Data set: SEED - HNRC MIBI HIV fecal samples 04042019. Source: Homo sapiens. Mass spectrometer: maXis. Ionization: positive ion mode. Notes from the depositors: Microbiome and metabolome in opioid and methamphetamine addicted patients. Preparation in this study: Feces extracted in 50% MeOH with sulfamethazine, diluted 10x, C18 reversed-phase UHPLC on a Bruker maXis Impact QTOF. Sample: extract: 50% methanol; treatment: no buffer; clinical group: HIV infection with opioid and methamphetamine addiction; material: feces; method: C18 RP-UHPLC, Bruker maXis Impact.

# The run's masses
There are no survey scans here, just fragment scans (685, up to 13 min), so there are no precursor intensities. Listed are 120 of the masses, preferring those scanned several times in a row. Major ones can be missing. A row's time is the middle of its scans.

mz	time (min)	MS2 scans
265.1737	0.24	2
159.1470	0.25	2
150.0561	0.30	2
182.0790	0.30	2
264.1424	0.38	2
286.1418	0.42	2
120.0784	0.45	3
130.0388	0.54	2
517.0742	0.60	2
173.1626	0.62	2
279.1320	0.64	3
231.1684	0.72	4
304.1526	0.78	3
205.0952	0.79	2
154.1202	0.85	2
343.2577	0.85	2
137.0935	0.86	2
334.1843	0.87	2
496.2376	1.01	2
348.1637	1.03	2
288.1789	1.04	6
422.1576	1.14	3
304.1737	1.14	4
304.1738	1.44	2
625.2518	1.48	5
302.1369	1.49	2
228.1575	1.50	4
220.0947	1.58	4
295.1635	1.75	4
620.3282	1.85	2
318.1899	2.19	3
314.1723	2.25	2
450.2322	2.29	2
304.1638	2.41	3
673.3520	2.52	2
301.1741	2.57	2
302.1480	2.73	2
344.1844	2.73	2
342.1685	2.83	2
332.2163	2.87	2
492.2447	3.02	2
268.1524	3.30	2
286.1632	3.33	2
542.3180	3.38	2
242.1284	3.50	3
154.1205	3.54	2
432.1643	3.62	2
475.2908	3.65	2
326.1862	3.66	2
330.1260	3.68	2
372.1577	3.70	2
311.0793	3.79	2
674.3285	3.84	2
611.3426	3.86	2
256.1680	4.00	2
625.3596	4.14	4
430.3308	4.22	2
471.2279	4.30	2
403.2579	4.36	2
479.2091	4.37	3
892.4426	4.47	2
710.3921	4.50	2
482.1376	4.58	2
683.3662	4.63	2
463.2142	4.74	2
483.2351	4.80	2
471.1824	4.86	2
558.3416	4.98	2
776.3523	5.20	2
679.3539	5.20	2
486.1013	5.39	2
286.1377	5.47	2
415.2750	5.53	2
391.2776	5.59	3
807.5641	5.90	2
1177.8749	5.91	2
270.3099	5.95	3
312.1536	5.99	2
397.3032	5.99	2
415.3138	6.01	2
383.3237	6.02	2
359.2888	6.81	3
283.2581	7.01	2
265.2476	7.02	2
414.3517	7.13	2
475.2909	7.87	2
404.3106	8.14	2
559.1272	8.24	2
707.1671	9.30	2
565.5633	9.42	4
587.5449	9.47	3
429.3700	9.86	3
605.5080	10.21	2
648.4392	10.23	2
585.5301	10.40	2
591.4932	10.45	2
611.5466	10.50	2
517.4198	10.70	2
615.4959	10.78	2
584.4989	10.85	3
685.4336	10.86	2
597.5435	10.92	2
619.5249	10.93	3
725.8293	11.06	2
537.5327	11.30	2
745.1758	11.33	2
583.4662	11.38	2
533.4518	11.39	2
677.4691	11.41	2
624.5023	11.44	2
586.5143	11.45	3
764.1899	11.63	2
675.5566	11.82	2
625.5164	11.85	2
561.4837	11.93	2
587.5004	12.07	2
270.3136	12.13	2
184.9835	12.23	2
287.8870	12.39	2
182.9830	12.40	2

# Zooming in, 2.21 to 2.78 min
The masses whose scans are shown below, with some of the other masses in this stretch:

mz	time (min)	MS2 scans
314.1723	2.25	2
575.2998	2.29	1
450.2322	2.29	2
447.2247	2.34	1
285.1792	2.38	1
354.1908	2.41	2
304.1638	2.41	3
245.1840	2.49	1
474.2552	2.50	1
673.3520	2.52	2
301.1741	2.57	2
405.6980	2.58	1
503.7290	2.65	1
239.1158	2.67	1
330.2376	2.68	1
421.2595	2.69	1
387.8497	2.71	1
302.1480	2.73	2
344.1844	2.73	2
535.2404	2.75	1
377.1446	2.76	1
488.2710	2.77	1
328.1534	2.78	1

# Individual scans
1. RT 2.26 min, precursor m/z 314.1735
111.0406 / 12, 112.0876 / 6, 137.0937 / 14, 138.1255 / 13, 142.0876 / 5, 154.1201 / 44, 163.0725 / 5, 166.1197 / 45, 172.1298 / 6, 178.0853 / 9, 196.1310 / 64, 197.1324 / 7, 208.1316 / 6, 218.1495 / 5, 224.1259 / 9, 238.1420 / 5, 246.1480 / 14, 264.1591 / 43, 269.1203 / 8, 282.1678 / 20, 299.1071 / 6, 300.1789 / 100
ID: Tentative composition C19H24NO3+. This scan alone may not settle the call.
Peak assignments: 137.0937 = C9H13O+ | 138.1255 = C9H16N+ | 154.1201 = C9H16NO+ | 163.0725 = C10H11O2+ | 166.1197 = C10H16NO+ | 178.0853 = C10H12NO2+ | 196.1310 = C11H18NO2+ | 208.1316 = C12H18NO2+ | 224.1259 = C12H18NO3+ (loss of C7H6) | 238.1420 = C13H20NO3+ (loss of C6H4) | 246.1480 = C15H20NO2+ (loss of C4H4O) | 264.1591 = C15H22NO3+ (loss of C4H2)

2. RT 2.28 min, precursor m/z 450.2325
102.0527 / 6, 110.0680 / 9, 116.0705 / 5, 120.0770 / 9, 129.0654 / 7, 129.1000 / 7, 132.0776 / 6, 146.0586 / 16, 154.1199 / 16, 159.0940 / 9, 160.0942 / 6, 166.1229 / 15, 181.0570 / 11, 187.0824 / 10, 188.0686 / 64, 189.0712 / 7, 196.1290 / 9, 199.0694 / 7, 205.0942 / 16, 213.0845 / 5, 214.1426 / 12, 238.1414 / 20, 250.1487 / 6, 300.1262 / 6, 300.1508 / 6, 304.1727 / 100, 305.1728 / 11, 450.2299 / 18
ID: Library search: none. No confident formula. Losses from the precursor: C6H10O4 to 304.1727. Low-mass fragments fit 166.1229 C10H16NO+, 116.0705 C5H10NO2+, 102.0527 C4H8NO2+.

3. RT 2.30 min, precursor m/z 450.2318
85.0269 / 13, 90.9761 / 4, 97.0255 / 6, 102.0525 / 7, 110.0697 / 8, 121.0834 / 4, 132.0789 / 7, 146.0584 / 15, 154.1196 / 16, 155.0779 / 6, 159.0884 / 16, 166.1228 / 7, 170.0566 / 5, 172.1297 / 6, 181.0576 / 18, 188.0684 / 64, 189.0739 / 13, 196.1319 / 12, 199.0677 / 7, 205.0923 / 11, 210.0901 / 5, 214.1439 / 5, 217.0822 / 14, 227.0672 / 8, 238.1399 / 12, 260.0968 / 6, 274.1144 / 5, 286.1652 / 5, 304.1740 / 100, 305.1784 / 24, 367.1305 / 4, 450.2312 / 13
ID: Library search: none. No confident formula. Losses from the precursor: C6H10O4 to 304.1740. Low-mass fragments fit 166.1228 C10H16NO+, 102.0525 C4H8NO2+.

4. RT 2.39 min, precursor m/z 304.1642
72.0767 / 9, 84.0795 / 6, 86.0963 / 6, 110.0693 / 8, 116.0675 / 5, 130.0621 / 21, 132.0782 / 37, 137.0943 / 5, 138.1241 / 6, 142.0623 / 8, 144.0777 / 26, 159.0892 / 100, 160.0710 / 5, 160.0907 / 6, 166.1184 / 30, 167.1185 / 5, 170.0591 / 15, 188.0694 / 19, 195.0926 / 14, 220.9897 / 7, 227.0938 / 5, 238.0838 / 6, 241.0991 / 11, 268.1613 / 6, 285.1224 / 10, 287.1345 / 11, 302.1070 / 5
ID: Tentatively tryptophylvaline, CC(C)C(NC(=O)C(N)Cc1c[nH]c2ccccc12)C(=O)O or a related isomer (C16H21N3O3, [M+H]+). Class: Carboxylic acids and derivatives.
Peak assignments: 84.0795 = C5H10N+ | 86.0963 = C5H12N+ | 110.0693 = C5H8N3+ | 132.0782 = C9H10N+ | 137.0943 = C9H13O+ | 142.0623 = C10H8N+ | 159.0892 = C10H11N2+ | 160.0710 = C5H10N3O3+ | 166.1184 = C5H16N3O3+ | 170.0591 = C11H8NO+ | 188.0694 = C11H10NO2+ | 287.1345 = C16H19N2O3+ (loss of NH3)

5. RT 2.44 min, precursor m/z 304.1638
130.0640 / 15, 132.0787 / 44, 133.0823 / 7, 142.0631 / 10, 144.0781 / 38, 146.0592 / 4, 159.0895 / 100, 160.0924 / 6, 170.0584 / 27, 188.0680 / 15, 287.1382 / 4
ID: Likely tryptophylvaline, CC(C)C(NC(=O)C(N)Cc1c[nH]c2ccccc12)C(=O)O or a close isomer (C16H21N3O3, [M+H]+).
Peak assignments: 130.0640 = C9H8N+ | 132.0787 = C9H10N+ | 142.0631 = C10H8N+ | 144.0781 = C10H10N+ | 146.0592 = C9H8NO+ | 159.0895 = C10H11N2+ | 170.0584 = C11H8NO+ | 188.0680 = C11H10NO2+ | 287.1382 = C16H19N2O3+ (loss of NH3)

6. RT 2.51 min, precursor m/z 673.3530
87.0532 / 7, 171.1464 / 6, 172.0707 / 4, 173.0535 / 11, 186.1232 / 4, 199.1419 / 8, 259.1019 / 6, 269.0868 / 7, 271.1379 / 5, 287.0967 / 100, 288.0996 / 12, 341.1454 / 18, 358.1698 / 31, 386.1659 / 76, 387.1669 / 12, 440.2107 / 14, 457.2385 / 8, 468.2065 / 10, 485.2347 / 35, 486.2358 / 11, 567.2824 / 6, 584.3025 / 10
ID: Tentative composition C28H49N8O11+.
Peak assignments: 172.0707 = C6H10N3O3+ | 186.1232 = C8H16N3O2+ | 567.2824 = C24H39N8O8+ | 584.3025 = C25H42N7O9+ (loss of C3H7NO2)
Chance of each structure for C28H48N8O11 [M+H]+: CC(NC(=O)C(NC(=O)C(NC(=O)C(NC(=O)C(CC(N)=O)NC(=O)CNC(=O)C(N)CC(=O)O)C(C)C)C(C)C)C(C)C)C(=O)O (in silico) 0.15 | not listed 0.85

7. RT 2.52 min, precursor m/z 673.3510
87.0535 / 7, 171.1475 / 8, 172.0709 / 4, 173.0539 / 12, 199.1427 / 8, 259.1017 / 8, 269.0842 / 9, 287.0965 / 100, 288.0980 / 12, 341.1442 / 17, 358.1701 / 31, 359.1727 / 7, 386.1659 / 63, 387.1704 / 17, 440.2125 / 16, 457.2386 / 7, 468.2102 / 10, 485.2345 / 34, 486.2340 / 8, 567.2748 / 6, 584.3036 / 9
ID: Tentative composition C28H49N8O11+.
Peak assignments: 87.0535 = C3H7N2O+ | 171.1475 = C9H19N2O+ | 172.0709 = C6H10N3O3+ | 199.1427 = C10H19N2O2+ | 584.3036 = C25H42N7O9+ (loss of C3H7NO2)
Chance of each structure for C28H48N8O11 [M+H]+: CC(NC(=O)C(NC(=O)C(NC(=O)C(NC(=O)C(CC(N)=O)NC(=O)CNC(=O)C(N)CC(=O)O)C(C)C)C(C)C)C(C)C)C(=O)O (in silico) 0.15 | not listed 0.85

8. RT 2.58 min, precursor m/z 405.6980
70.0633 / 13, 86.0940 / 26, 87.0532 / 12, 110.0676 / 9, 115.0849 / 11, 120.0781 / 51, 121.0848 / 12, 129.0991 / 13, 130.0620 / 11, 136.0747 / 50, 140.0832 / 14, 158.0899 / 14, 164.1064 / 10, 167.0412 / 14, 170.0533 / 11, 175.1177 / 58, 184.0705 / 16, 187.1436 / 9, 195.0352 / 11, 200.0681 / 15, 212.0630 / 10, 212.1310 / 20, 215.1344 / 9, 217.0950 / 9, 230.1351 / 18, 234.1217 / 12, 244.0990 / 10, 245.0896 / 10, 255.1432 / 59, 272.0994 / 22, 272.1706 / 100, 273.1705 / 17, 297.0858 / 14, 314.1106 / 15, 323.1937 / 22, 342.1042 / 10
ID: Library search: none. No confident formula. Low-mass fragments fit 121.0848 C5H13O3+, 115.0849 C5H11N2O+, 87.0532 C3H7N2O+, 86.0940 C5H12N+, 70.0633 C4H8N+.

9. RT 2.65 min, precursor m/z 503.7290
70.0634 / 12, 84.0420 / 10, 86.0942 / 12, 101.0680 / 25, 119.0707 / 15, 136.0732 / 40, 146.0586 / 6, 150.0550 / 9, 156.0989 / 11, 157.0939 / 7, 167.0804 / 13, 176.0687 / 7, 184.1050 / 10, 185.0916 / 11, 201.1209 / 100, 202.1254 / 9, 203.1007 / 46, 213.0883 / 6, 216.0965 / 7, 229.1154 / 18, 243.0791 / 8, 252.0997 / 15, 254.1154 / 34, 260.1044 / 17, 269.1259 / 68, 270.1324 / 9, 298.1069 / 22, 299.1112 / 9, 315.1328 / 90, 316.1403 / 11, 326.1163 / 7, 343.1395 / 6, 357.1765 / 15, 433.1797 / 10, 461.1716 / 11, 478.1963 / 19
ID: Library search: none. No confident formula. Low-mass fragments fit 86.0942 C5H12N+, 70.0634 C4H8N+.

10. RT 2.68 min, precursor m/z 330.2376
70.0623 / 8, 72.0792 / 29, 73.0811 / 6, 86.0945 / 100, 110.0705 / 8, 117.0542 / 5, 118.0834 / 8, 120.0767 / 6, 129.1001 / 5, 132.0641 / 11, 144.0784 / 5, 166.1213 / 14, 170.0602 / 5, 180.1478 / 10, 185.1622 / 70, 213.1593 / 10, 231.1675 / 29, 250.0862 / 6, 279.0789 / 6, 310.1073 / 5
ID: C16H32N3O4+; most likely C16H31N3O4 as [M+H]+. No structure assigned.
Peak assignments: 72.0792 = C4H10N+ | 86.0945 = C5H12N+ | 110.0705 = C5H8N3+ | 117.0542 = C5H9O3+ | 120.0767 = C3H10N3O2+ | 129.1001 = C6H13N2O+ | 132.0641 = C5H10NO3+ | 144.0784 = C10H10N+ | 166.1213 = C10H16NO+ | 170.0602 = C11H8NO+ | 180.1478 = C10H18N3+ | 185.1622 = C10H21N2O+ | 213.1593 = C11H21N2O2+ | 231.1675 = C11H23N2O3+ (loss of C5H9NO)
Chance of each structure for C16H31N3O4 [M+H]+: Leu-Val-Val, CC(C)CC(N)C(=O)NC(C(=O)NC(C(=O)O)C(C)C)C(C)C 0.11 | Ile-Val-Val, CCC(C)C(N)C(=O)NC(C(=O)NC(C(=O)O)C(C)C)C(C)C 0.05 | Val-Ile-Val, CCC(C)C(NC(=O)C(N)C(C)C)C(=O)NC(C(=O)O)C(C)C 0.05 | Val-Leu-Val, CC(C)CC(NC(=O)C(N)C(C)C)C(=O)NC(C(=O)O)C(C)C 0.03 | not listed 0.76

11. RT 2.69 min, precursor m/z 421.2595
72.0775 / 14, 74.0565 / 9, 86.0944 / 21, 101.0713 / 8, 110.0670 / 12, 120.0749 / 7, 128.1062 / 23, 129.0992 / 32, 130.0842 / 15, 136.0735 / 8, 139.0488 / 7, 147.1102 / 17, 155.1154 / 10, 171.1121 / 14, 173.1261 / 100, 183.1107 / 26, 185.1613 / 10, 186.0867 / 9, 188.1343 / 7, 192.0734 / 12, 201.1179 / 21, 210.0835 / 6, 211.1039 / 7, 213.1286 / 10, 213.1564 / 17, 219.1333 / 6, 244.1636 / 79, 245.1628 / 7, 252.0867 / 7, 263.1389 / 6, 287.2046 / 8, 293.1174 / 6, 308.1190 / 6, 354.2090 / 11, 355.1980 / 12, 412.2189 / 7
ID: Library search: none. No confident formula. Low-mass fragments fit 147.1102 C6H15N2O2+, 101.0713 C4H9N2O+, 86.0944 C5H12N+. Often a marker: 86.0944 (leucine or isoleucine immonium); isomers are possible.

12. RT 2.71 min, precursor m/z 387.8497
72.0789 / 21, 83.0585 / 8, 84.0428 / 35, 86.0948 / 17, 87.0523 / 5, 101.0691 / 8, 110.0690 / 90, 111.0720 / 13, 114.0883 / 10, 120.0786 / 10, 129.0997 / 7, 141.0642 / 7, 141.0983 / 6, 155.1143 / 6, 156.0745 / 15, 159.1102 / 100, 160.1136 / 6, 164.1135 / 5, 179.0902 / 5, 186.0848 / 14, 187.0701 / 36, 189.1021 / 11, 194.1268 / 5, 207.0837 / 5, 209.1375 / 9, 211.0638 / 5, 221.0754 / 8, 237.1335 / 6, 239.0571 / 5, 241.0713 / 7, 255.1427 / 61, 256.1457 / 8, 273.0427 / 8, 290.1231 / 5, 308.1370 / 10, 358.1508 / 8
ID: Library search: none. No confident formula. Low-mass fragments fit 101.0691 C4H9N2O+, 86.0948 C5H12N+, 72.0789 C4H10N+. Often a marker: 86.0948 (leucine or isoleucine immonium); isomers are possible.

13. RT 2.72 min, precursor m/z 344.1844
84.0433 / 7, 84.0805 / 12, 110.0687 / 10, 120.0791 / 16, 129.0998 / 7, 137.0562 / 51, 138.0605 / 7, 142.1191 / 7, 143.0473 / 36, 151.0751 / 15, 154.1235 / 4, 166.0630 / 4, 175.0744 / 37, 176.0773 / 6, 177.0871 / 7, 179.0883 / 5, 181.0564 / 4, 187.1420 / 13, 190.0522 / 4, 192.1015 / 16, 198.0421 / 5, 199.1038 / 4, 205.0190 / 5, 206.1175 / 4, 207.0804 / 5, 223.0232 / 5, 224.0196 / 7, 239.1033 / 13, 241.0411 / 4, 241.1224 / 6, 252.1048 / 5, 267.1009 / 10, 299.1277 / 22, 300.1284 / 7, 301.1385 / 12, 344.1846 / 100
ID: Tentative composition C20H26NO4+.
Peak assignments: 84.0433 = C4H6NO+ | 84.0805 = C5H10N+ | 120.0791 = C8H10N+ | 143.0473 = C10H7O+ | 151.0751 = C9H11O2+ | 166.0630 = C12H8N+ | 175.0744 = C11H11O2+ | 192.1015 = C11H14NO2+ | 206.1175 = C12H16NO2+ | 239.1033 = C16H15O2+ | 241.1224 = C16H17O2+ | 267.1009 = C17H15O3+ | 299.1277 = C18H19O4+ (loss of C2H7N) | 301.1385 = C18H21O4+ (loss of C2H5N) | 344.1846 = C20H26NO4+ precursor

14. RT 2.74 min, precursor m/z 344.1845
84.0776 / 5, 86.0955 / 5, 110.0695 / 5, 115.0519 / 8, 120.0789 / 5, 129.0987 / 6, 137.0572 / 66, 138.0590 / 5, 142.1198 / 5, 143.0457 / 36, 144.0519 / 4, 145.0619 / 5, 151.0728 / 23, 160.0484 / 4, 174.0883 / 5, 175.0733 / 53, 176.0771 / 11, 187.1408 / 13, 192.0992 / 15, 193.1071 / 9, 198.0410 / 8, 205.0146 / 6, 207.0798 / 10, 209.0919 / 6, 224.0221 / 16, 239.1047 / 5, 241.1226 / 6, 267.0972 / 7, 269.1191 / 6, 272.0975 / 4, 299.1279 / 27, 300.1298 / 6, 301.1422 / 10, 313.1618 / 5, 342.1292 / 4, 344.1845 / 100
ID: C20H26NO4+; most likely C20H26NO4 as [M]+. No structure assigned. Class: Isoquinolines and derivatives.
Peak assignments: 86.0955 = C5H12N+ | 115.0519 = C9H7+ | 120.0789 = C8H10N+ | 137.0572 = C8H9O2+ | 142.1198 = C8H16NO+ | 145.0619 = C10H9O+ | 151.0728 = C9H11O2+ | 174.0883 = C11H12NO+ | 175.0733 = C11H11O2+ | 192.0992 = C11H14NO2+ | 239.1047 = C16H15O2+ | 241.1226 = C16H17O2+ | 267.0972 = C17H15O3+ | 299.1279 = C18H19O4+ (loss of C2H7N) | 301.1422 = C18H21O4+ (loss of C2H5N) | 344.1845 = C20H26NO4+ precursor
Chance of each structure for C20H26NO4 [M]+: COc1cc(CC2c3cc(O)c(OC)cc3CC[N+]2(C)C)ccc1O 0.06 | Tembetarine, COc1ccc(CC2c3cc(O)c(OC)cc3CC[N+]2(C)C)cc1O 0.05 | COc1ccc(CC2c3cc(OC)c(O)cc3CC[N+]2(C)C)cc1O 0.04 | not listed 0.85

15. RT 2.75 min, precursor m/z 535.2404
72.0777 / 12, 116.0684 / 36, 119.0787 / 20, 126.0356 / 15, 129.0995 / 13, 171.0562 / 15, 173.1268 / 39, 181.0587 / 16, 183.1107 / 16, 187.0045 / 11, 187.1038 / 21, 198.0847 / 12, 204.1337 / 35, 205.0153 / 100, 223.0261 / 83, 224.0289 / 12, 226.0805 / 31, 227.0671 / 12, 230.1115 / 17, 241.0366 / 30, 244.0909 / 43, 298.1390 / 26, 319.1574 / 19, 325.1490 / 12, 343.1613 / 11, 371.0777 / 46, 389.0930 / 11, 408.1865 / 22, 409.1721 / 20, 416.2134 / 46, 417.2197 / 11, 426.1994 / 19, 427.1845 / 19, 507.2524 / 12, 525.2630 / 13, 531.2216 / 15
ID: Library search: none. No confident formula. Low-mass fragments fit 119.0787 C4H11N2O2+, 116.0684 C5H10NO2+.

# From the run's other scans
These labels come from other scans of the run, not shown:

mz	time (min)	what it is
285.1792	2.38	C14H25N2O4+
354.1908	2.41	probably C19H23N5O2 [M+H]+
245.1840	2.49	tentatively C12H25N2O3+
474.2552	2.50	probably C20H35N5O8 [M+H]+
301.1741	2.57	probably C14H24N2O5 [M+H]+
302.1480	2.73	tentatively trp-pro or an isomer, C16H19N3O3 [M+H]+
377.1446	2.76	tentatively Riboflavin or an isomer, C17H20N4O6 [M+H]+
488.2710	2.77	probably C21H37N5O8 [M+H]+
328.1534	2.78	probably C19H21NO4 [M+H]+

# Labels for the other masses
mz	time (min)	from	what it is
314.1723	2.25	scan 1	tentatively C19H24NO3+
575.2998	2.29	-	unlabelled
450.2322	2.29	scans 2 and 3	unlabelled
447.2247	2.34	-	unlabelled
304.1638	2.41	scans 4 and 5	likely tryptophylvaline or an isomer, C16H21N3O3 [M+H]+
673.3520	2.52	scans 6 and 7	tentatively C28H49N8O11+
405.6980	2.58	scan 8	unlabelled
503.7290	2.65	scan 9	unlabelled
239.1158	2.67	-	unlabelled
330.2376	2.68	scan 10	probably C16H31N3O4 [M+H]+
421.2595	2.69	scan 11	unlabelled
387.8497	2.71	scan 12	unlabelled
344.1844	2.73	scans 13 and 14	probably C20H26NO4 [M]+
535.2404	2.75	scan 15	unlabelled